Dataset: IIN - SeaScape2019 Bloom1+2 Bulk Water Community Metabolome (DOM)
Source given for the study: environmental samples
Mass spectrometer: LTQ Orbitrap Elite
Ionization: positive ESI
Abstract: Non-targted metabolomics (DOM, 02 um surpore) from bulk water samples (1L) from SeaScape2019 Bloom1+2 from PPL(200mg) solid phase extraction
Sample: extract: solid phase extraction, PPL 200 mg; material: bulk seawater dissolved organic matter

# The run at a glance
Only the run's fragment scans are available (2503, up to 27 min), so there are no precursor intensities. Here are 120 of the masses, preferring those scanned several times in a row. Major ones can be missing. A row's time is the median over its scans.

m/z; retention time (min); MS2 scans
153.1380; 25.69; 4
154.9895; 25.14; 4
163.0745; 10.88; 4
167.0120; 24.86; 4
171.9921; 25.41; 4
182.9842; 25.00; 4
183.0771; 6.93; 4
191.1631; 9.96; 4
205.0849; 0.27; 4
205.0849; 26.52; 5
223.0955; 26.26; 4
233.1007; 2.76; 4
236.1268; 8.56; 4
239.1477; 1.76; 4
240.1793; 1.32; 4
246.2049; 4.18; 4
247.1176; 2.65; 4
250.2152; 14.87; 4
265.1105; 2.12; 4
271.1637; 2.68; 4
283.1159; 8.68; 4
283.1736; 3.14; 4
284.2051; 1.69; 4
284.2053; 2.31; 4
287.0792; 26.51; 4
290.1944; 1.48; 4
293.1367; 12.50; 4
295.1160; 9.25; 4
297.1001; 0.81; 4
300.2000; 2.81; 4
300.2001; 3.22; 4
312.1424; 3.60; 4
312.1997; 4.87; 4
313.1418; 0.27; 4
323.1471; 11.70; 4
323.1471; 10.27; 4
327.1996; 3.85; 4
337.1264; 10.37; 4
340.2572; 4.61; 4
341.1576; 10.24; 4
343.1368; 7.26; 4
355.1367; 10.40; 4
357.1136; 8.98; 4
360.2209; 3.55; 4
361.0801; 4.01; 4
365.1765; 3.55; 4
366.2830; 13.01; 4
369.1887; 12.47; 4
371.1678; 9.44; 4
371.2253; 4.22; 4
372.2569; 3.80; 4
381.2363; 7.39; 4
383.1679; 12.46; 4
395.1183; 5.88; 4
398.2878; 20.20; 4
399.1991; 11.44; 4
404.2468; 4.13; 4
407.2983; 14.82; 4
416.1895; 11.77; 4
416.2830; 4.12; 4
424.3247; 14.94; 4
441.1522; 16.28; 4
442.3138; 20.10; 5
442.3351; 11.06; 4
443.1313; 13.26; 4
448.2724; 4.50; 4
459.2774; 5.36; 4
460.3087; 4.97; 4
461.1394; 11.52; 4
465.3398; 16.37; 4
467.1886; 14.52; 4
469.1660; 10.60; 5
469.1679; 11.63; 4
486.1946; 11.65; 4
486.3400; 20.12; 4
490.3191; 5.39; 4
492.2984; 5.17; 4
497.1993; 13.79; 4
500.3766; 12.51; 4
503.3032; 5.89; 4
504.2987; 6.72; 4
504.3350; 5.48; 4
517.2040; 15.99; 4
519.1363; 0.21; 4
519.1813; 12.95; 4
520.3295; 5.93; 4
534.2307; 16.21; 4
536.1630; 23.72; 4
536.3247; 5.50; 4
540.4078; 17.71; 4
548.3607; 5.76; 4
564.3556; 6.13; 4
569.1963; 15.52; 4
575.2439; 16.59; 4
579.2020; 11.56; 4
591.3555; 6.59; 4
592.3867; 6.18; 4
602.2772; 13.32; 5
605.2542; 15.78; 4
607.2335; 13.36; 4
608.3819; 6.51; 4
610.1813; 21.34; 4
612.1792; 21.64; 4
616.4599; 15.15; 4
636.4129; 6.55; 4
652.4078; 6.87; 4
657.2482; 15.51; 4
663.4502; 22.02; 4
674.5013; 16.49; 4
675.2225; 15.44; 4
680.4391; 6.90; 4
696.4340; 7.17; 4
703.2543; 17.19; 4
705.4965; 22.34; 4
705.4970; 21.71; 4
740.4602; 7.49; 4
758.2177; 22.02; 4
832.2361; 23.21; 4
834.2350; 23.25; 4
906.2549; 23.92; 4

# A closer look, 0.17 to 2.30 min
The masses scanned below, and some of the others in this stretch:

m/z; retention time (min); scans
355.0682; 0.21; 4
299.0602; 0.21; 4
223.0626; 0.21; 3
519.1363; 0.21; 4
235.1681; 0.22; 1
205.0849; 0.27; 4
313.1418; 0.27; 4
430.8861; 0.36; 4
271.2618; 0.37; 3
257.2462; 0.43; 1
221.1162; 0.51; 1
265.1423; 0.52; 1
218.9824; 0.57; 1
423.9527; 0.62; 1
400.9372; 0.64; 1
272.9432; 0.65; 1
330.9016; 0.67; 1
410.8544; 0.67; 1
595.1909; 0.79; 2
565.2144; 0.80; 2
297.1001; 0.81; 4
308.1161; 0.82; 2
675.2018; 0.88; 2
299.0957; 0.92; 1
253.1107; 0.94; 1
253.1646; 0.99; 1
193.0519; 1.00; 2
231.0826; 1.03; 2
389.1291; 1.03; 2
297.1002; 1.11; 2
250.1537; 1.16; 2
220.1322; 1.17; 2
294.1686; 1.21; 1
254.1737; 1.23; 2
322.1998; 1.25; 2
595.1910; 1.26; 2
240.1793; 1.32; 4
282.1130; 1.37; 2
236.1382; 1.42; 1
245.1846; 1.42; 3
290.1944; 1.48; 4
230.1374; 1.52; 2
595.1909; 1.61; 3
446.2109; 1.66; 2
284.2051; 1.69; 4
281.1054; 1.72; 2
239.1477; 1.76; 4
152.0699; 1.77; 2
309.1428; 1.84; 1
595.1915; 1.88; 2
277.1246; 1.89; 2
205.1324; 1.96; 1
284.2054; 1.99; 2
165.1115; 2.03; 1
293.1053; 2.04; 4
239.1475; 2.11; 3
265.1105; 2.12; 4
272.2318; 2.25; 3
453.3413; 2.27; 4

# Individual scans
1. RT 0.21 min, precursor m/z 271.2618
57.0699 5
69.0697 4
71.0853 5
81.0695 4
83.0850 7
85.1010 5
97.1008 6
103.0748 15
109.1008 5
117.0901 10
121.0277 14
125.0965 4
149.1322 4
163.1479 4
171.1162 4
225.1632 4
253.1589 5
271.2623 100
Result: Ion C17H35O2+, likely [M+H]+ of C17H34O2; structure open.
Peak formulas, by exact mass: 271.2623 precursor | 149.1322 C11H17+ | 125.0965 C8H13O+ | 117.0901 C6H13O2+ loss of C11H22 | 109.1008 C8H13+ | 103.0748 C5H11O2+ loss of C12H24 | 97.1008 C7H13+ loss of C10H22O2 | 85.1010 C6H13+ loss of C11H22O2 | 83.0850 C6H11+ loss of C11H24O2 | 81.0695 C6H9+ | 71.0853 C5H11+ | 69.0697 C5H9+ | 57.0699 C4H9+

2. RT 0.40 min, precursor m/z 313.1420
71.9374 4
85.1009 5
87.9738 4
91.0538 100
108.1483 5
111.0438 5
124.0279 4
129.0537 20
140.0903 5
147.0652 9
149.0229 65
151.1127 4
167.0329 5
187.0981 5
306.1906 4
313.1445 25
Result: Composition C19H21O4+; not identified further. Class: Benzene and substituted derivatives.
Peak formulas, by exact mass: 313.1445 precursor | 167.0329 C8H7O4+ loss of C11H14 | 149.0229 C8H5O3+ loss of C11H16O | 147.0652 C6H11O4+ loss of C13H10 | 129.0537 C6H9O3+ loss of C13H12O | 111.0438 C6H7O2+ | 91.0538 C7H7+ | 85.1009 C6H13+

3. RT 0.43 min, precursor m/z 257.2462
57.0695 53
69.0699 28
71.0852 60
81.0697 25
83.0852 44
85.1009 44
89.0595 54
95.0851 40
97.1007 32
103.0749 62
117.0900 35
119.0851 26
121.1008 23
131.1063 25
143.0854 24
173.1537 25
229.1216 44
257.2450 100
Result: Composition C16H33O2+; not identified further.
Peak formulas, by exact mass: 257.2450 precursor | 173.1537 C10H21O2+ loss of C6H12 | 131.1063 C7H15O2+ loss of C9H18 | 121.1008 C9H13+ | 117.0900 C6H13O2+ loss of C10H20 | 103.0749 C5H11O2+ loss of C11H22 | 97.1007 C7H13+ loss of C9H20O2 | 95.0851 C7H11+ | 85.1009 C6H13+ loss of C10H20O2 | 83.0852 C6H11+ loss of C10H22O2 | 81.0697 C6H9+ | 71.0852 C5H11+ loss of C11H22O2 | 69.0699 C5H9+ loss of C11H24O2 | 57.0695 C4H9+

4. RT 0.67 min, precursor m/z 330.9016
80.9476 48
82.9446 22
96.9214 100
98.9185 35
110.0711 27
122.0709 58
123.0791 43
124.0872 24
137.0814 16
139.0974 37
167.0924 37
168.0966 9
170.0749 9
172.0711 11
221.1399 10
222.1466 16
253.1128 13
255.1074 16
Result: Reads as inorganic or metal-containing ion. A better scan would help confirm this.

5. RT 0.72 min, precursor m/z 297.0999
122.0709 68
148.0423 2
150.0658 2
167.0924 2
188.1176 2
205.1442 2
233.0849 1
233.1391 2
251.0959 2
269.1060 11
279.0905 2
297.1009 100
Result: Composition C12H17N4O3S+; not identified further. Class: Diazines.
Peak formulas, by exact mass: 297.1009 precursor | 269.1060 C11H17N4O2S+ loss of CO | 122.0709 C6H8N3+ loss of C6H9NO3S

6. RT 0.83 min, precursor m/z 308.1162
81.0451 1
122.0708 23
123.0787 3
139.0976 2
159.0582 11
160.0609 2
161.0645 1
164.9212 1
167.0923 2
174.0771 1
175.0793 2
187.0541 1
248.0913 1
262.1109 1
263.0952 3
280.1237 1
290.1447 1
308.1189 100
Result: Mass differences fit CH3NO to 263.0952. Ranked ion formulas (unconfirmed): C13H18N5O2S+ 0.56. Top candidate: [M+H]+ of C13H17N5O2S. Under C13H18N5O2S+: assigned ions: 263.0952 C12H15N4OS+, 262.1109 C12H16N5S+, 174.0771 C8H8N5+, 167.0923 C7H11N4O+, 159.0582 C6H11N2OS+, 139.0976 C6H11N4+, 122.0708 C6H8N3+. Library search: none.

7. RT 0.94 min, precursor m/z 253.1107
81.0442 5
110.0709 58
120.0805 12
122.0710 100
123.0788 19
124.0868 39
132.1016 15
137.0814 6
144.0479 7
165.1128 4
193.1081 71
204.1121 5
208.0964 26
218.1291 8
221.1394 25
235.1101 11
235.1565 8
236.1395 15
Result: By mass alone: 137.0814 C6H9N4+, 124.0868 C6H10N3+, 122.0710 C6H8N3+, 120.0805 C8H10N+, 110.0709 C5H8N3+, 81.0442 C4H5N2+. Ranked ion formulas (unconfirmed): C11H17N4OS+ 0.29. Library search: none.

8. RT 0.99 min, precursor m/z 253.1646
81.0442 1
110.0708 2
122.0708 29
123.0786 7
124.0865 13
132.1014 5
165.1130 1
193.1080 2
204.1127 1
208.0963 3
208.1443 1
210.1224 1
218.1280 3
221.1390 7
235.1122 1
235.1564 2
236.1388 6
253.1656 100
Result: Composition C12H21N4O2+; not identified further.
Peak formulas, by exact mass: 253.1656 precursor | 236.1388 C12H18N3O2+ loss of NH3 | 218.1280 C12H16N3O+ loss of H2O + NH3 | 204.1127 C11H14N3O+ | 193.1080 C9H13N4O+ loss of C3H8O | 132.1014 C6H14NO2+ loss of C6H7N3 | 124.0865 C6H10N3+ loss of C6H11NO2 | 123.0786 C6H9N3+• | 122.0708 C6H8N3+ loss of C6H13NO2 | 110.0708 C5H8N3+ loss of C7H13NO2

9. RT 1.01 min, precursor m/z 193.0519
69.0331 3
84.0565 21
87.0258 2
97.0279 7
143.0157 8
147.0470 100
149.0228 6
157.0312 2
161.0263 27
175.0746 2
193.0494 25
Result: Ion C7H13O4S+, likely [M+H]+ of C7H12O4S; structure open.
Peak formulas, by exact mass: 161.0263 C6H9O3S+ loss of CH4O | 147.0470 C6H11O2S+ loss of CH2O2 | 143.0157 C6H7O2S+ | 97.0279 C5H5O2+

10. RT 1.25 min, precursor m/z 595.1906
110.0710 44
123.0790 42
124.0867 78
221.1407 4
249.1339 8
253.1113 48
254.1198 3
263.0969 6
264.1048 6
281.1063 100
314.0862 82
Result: By mass alone: 124.0867 C6H10N3+, 110.0710 C5H8N3+. Ranked ion formulas (unconfirmed): C32H28FN6O3S+ 0.50. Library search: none.

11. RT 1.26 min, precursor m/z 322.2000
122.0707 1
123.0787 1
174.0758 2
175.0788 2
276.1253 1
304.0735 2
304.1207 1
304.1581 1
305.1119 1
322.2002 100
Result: Tentative composition C18H28NO4+. A better scan would help confirm this.

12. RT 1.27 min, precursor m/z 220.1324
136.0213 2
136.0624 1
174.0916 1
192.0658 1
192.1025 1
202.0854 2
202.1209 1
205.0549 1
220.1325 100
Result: Composition C13H18NO2+; not identified further. A better scan would help confirm this.

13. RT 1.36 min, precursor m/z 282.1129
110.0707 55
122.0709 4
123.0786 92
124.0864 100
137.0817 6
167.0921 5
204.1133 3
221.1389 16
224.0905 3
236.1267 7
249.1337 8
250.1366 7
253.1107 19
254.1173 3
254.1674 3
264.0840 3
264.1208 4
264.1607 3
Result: By mass alone: 137.0817 C6H9N4+, 124.0864 C6H10N3+, 110.0707 C5H8N3+. No confident formula. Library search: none.

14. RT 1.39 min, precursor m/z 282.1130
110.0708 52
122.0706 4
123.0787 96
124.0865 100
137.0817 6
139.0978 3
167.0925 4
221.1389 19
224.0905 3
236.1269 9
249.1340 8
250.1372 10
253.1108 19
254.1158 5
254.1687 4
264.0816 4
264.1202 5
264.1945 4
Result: By mass alone: 137.0817 C6H9N4+, 124.0865 C6H10N3+, 110.0708 C5H8N3+. No confident formula. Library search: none.

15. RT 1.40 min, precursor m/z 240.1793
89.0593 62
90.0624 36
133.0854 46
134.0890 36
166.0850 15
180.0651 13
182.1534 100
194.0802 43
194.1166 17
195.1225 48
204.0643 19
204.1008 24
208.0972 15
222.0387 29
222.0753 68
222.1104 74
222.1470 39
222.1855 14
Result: Tentative composition C10H26NO5+. A better scan would help confirm this.

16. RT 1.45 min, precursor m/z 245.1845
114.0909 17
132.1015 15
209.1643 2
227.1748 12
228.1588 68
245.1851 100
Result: [M+H]+ of C12H24N2O3, probably N-(6-aminohexanoyl)-6-aminohexanoic acid, NCCCCCC(=O)NCCCCCC(=O)O.
Peak formulas, by exact mass: 245.1851 precursor | 228.1588 C12H22NO3+ loss of NH3 | 227.1748 C12H23N2O2+ loss of H2O | 132.1015 C6H14NO2+ from *NCCCCCC(=O)O | 114.0909 C6H12NO+ from *C(=O)CCCCCN
Chance of each structure for C12H24N2O3 [M+H]+: N-(6-aminohexanoyl)-6-aminohexanoic acid, NCCCCCC(=O)NCCCCCC(=O)O (0.73) | not listed (0.27)

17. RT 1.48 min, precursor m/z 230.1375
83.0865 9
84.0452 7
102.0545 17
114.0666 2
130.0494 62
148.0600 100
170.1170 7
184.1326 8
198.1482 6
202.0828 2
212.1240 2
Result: By mass alone: 170.1170 C9H16NO2+, 148.0600 C5H10NO4+, 130.0494 C5H8NO3+, 102.0545 C4H8NO2+. No confident formula. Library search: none.

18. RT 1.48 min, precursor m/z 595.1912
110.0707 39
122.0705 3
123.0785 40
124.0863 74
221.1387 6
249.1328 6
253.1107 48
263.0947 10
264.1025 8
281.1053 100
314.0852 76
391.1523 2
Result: By mass alone: 124.0863 C6H10N3+, 110.0707 C5H8N3+. No confident formula. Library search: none.

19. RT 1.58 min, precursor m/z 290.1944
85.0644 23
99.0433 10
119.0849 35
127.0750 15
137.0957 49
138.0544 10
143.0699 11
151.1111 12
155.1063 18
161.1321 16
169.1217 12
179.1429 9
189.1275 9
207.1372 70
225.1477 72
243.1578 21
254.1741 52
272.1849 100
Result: Composition C14H28NO5+; not identified further.
Peak formulas, by exact mass: 272.1849 C14H26NO4+ loss of H2O | 254.1741 C14H24NO3+ loss of 2 H2O | 243.1578 C13H23O4+ loss of CH5NO | 225.1477 C13H21O3+ | 207.1372 C13H19O2+ | 189.1275 C13H17O+ | 179.1429 C12H19O+ | 169.1217 C10H17O2+ loss of C4H11NO3 | 161.1321 C12H17+ | 155.1063 C9H15O2+ loss of C5H13NO3 | 151.1111 C10H15O+ | 143.0699 C7H11O3+ loss of C7H17NO2 | 138.0544 C7H8NO2+ | 137.0957 C9H13O+ | 127.0750 C7H11O2+ loss of C7H17NO3 | 119.0849 C9H11+ | 99.0433 C5H7O2+ loss of C9H21NO3 | 85.0644 C5H9O+

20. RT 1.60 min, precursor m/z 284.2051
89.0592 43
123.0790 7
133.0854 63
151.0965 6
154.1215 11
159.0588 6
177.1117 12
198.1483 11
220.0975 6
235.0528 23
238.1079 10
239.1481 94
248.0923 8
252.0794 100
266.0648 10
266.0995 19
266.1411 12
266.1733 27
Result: Ion C12H30NO6+, likely [M+NH4]+ of C12H26O6; structure open.
Peak formulas, by exact mass: 239.1481 C10H23O6+ loss of C2H7N | 198.1483 C11H20NO2+ | 154.1215 C9H16NO+ | 151.0965 C6H15O4+ loss of C6H15NO2 | 133.0854 C6H13O3+ | 123.0790 C8H11O+ | 89.0592 C4H9O2+

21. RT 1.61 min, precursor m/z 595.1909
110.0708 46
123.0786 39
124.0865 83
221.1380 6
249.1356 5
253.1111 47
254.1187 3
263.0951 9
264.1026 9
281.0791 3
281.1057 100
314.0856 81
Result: By mass alone: 124.0865 C6H10N3+, 110.0708 C5H8N3+. No confident formula. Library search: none.

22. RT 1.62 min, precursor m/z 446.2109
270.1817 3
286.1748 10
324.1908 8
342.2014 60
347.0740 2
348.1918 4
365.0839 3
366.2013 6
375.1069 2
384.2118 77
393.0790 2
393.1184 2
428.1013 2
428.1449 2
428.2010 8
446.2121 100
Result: Mass differences fit H2O to 428.2010. Ranked ion formulas (unconfirmed): C19H32N3O9+ 0.78; C22H33NNaO7+ 0.19. Top candidate: [M+H]+ of C19H31N3O9. Under C19H32N3O9+: peaks explained: 428.2010 C19H30N3O8+, 384.2118 C18H30N3O6+, 366.2013 C18H28N3O5+, 348.1918 C18H26N3O4+, 342.2014 C16H28N3O5+, 324.1908 C16H26N3O4+, 286.1748 C13H24N3O4+. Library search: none.

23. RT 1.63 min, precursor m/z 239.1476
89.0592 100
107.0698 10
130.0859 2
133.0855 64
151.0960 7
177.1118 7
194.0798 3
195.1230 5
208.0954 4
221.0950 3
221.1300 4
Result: [M+H]+ of C10H22O6, probably pentaethylene glycol, OCCOCCOCCOCCOCCO. Class: Organooxygen compounds.
Peak formulas, by exact mass: 195.1230 C8H19O5+ loss of C2H4O | 177.1118 C8H17O4+ from *CCOCCOCCOCCO | 151.0960 C6H15O4+ from *OCCOCCOCCO | 133.0855 C6H13O3+ from *CCOCCOCCO | 107.0698 C4H11O3+ from *OCCOCCO | 89.0592 C4H9O2+ from *CCOCCO
Chance of each structure for C10H22O6 [M+H]+: pentaethylene glycol, OCCOCCOCCOCCOCCO (0.84) | not listed (0.16)

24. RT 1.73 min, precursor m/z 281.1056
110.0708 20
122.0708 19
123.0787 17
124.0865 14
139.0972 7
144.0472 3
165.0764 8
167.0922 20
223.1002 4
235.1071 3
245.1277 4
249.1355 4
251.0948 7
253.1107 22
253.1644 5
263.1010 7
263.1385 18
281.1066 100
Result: Mass differences fit CO to 253.1107, CH2O to 251.0948. By mass alone: 167.0922 C7H11N4O+, 139.0972 C6H11N4+, 124.0865 C6H10N3+, 122.0708 C6H8N3+, 110.0708 C5H8N3+. Ranked ion formulas (unconfirmed): C12H17N4O2S+ 0.14. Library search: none.

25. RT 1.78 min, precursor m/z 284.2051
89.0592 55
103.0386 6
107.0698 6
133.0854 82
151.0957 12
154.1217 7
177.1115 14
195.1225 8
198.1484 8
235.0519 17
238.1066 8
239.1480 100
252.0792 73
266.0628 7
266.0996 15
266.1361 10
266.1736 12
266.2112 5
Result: Ion C12H30NO6+, likely [M+NH4]+ of C12H26O6; structure open.
Peak formulas, by exact mass: 239.1480 C10H23O6+ loss of C2H7N | 198.1484 C11H20NO2+ | 195.1225 C8H19O5+ loss of C4H11NO | 154.1217 C9H16NO+ | 151.0957 C6H15O4+ loss of C6H15NO2 | 133.0854 C6H13O3+ | 107.0698 C4H11O3+ loss of C8H19NO3 | 103.0386 C4H7O3+ | 89.0592 C4H9O2+

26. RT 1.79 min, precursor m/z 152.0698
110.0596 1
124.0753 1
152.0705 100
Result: Composition C8H10NO2+; not identified further.
Peak formulas, by exact mass: 152.0705 precursor | 124.0753 C7H10NO+ loss of CO | 110.0596 C6H8NO+ loss of C2H2O

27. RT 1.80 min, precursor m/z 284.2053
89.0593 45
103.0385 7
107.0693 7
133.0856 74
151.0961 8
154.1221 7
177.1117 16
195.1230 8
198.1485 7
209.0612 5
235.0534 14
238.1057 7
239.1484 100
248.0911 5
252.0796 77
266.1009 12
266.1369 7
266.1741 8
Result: Ion C12H30NO6+, likely [M+NH4]+ of C12H26O6; structure open.
Peak formulas, by exact mass: 239.1484 C10H23O6+ loss of C2H7N | 198.1485 C11H20NO2+ | 195.1230 C8H19O5+ loss of C4H11NO | 154.1221 C9H16NO+ | 151.0961 C6H15O4+ loss of C6H15NO2 | 133.0856 C6H13O3+ | 107.0693 C4H11O3+ loss of C8H19NO3 | 103.0385 C4H7O3+ | 89.0593 C4H9O2+

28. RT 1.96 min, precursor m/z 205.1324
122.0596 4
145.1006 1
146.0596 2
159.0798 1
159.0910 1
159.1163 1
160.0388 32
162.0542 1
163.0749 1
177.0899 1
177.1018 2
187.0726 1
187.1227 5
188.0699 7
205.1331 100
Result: Tentative composition C12H17N2O+.

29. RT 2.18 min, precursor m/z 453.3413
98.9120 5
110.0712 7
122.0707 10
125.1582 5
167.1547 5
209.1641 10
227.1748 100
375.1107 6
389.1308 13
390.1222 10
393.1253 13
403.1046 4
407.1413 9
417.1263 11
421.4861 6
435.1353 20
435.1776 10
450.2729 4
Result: Tentative composition C24H45N4O4+.
Peak formulas, by exact mass: 227.1748 C12H23N2O2+ | 209.1641 C12H21N2O+ | 167.1547 C10H19N2+ | 122.0707 C6H8N3+ | 110.0712 C5H8N3+

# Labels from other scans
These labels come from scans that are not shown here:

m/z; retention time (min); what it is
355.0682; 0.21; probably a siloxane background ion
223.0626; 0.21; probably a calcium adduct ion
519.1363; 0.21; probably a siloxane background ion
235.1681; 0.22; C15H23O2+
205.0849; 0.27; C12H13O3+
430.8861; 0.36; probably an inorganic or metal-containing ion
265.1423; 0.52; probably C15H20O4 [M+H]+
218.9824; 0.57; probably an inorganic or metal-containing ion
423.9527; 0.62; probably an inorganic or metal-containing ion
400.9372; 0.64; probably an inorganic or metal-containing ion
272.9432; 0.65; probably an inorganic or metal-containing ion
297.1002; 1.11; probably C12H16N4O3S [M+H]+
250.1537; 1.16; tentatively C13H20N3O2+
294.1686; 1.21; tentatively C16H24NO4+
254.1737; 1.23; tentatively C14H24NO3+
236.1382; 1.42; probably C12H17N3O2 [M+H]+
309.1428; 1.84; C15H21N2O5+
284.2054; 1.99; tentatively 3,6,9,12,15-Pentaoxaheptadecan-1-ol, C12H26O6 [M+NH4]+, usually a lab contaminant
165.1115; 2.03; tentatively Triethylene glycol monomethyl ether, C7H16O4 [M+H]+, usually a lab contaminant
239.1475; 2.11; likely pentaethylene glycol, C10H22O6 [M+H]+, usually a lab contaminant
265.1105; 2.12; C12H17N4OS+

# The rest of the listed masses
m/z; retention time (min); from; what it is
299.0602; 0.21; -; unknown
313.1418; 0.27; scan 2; C19H21O4+
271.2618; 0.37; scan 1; probably C17H34O2 [M+H]+
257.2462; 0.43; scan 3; C16H33O2+
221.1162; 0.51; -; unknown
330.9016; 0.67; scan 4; probably an inorganic or metal-containing ion
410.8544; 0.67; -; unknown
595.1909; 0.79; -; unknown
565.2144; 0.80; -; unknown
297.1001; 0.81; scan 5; C12H17N4O3S+
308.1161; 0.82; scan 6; unknown
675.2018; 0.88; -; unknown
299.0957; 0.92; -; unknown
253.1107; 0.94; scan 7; unknown
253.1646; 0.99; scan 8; C12H21N4O2+
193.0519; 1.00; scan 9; probably C7H12O4S [M+H]+
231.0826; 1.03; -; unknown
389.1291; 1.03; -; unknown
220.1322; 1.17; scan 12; probably C13H18NO2+
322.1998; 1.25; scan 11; tentatively C18H28NO4+
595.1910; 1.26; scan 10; unknown
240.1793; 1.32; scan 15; tentatively C10H26NO5+
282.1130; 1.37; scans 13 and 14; unknown
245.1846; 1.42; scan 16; likely N-(6-aminohexanoyl)-6-aminohexanoic acid, C12H24N2O3 [M+H]+, usually a lab contaminant
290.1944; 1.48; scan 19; C14H28NO5+
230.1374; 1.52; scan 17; unknown
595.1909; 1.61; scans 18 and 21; unknown
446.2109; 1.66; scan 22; unknown
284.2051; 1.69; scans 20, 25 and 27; probably C12H26O6 [M+NH4]+
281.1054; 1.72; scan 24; unknown
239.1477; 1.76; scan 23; likely pentaethylene glycol, C10H22O6 [M+H]+, usually a lab contaminant
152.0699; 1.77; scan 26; C8H10NO2+
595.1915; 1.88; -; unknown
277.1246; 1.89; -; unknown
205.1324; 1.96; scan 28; tentatively C12H17N2O+
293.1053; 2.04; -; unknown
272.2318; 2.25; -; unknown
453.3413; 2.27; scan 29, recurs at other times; tentatively C24H45N4O4+ (perhaps background, or a peak's tail)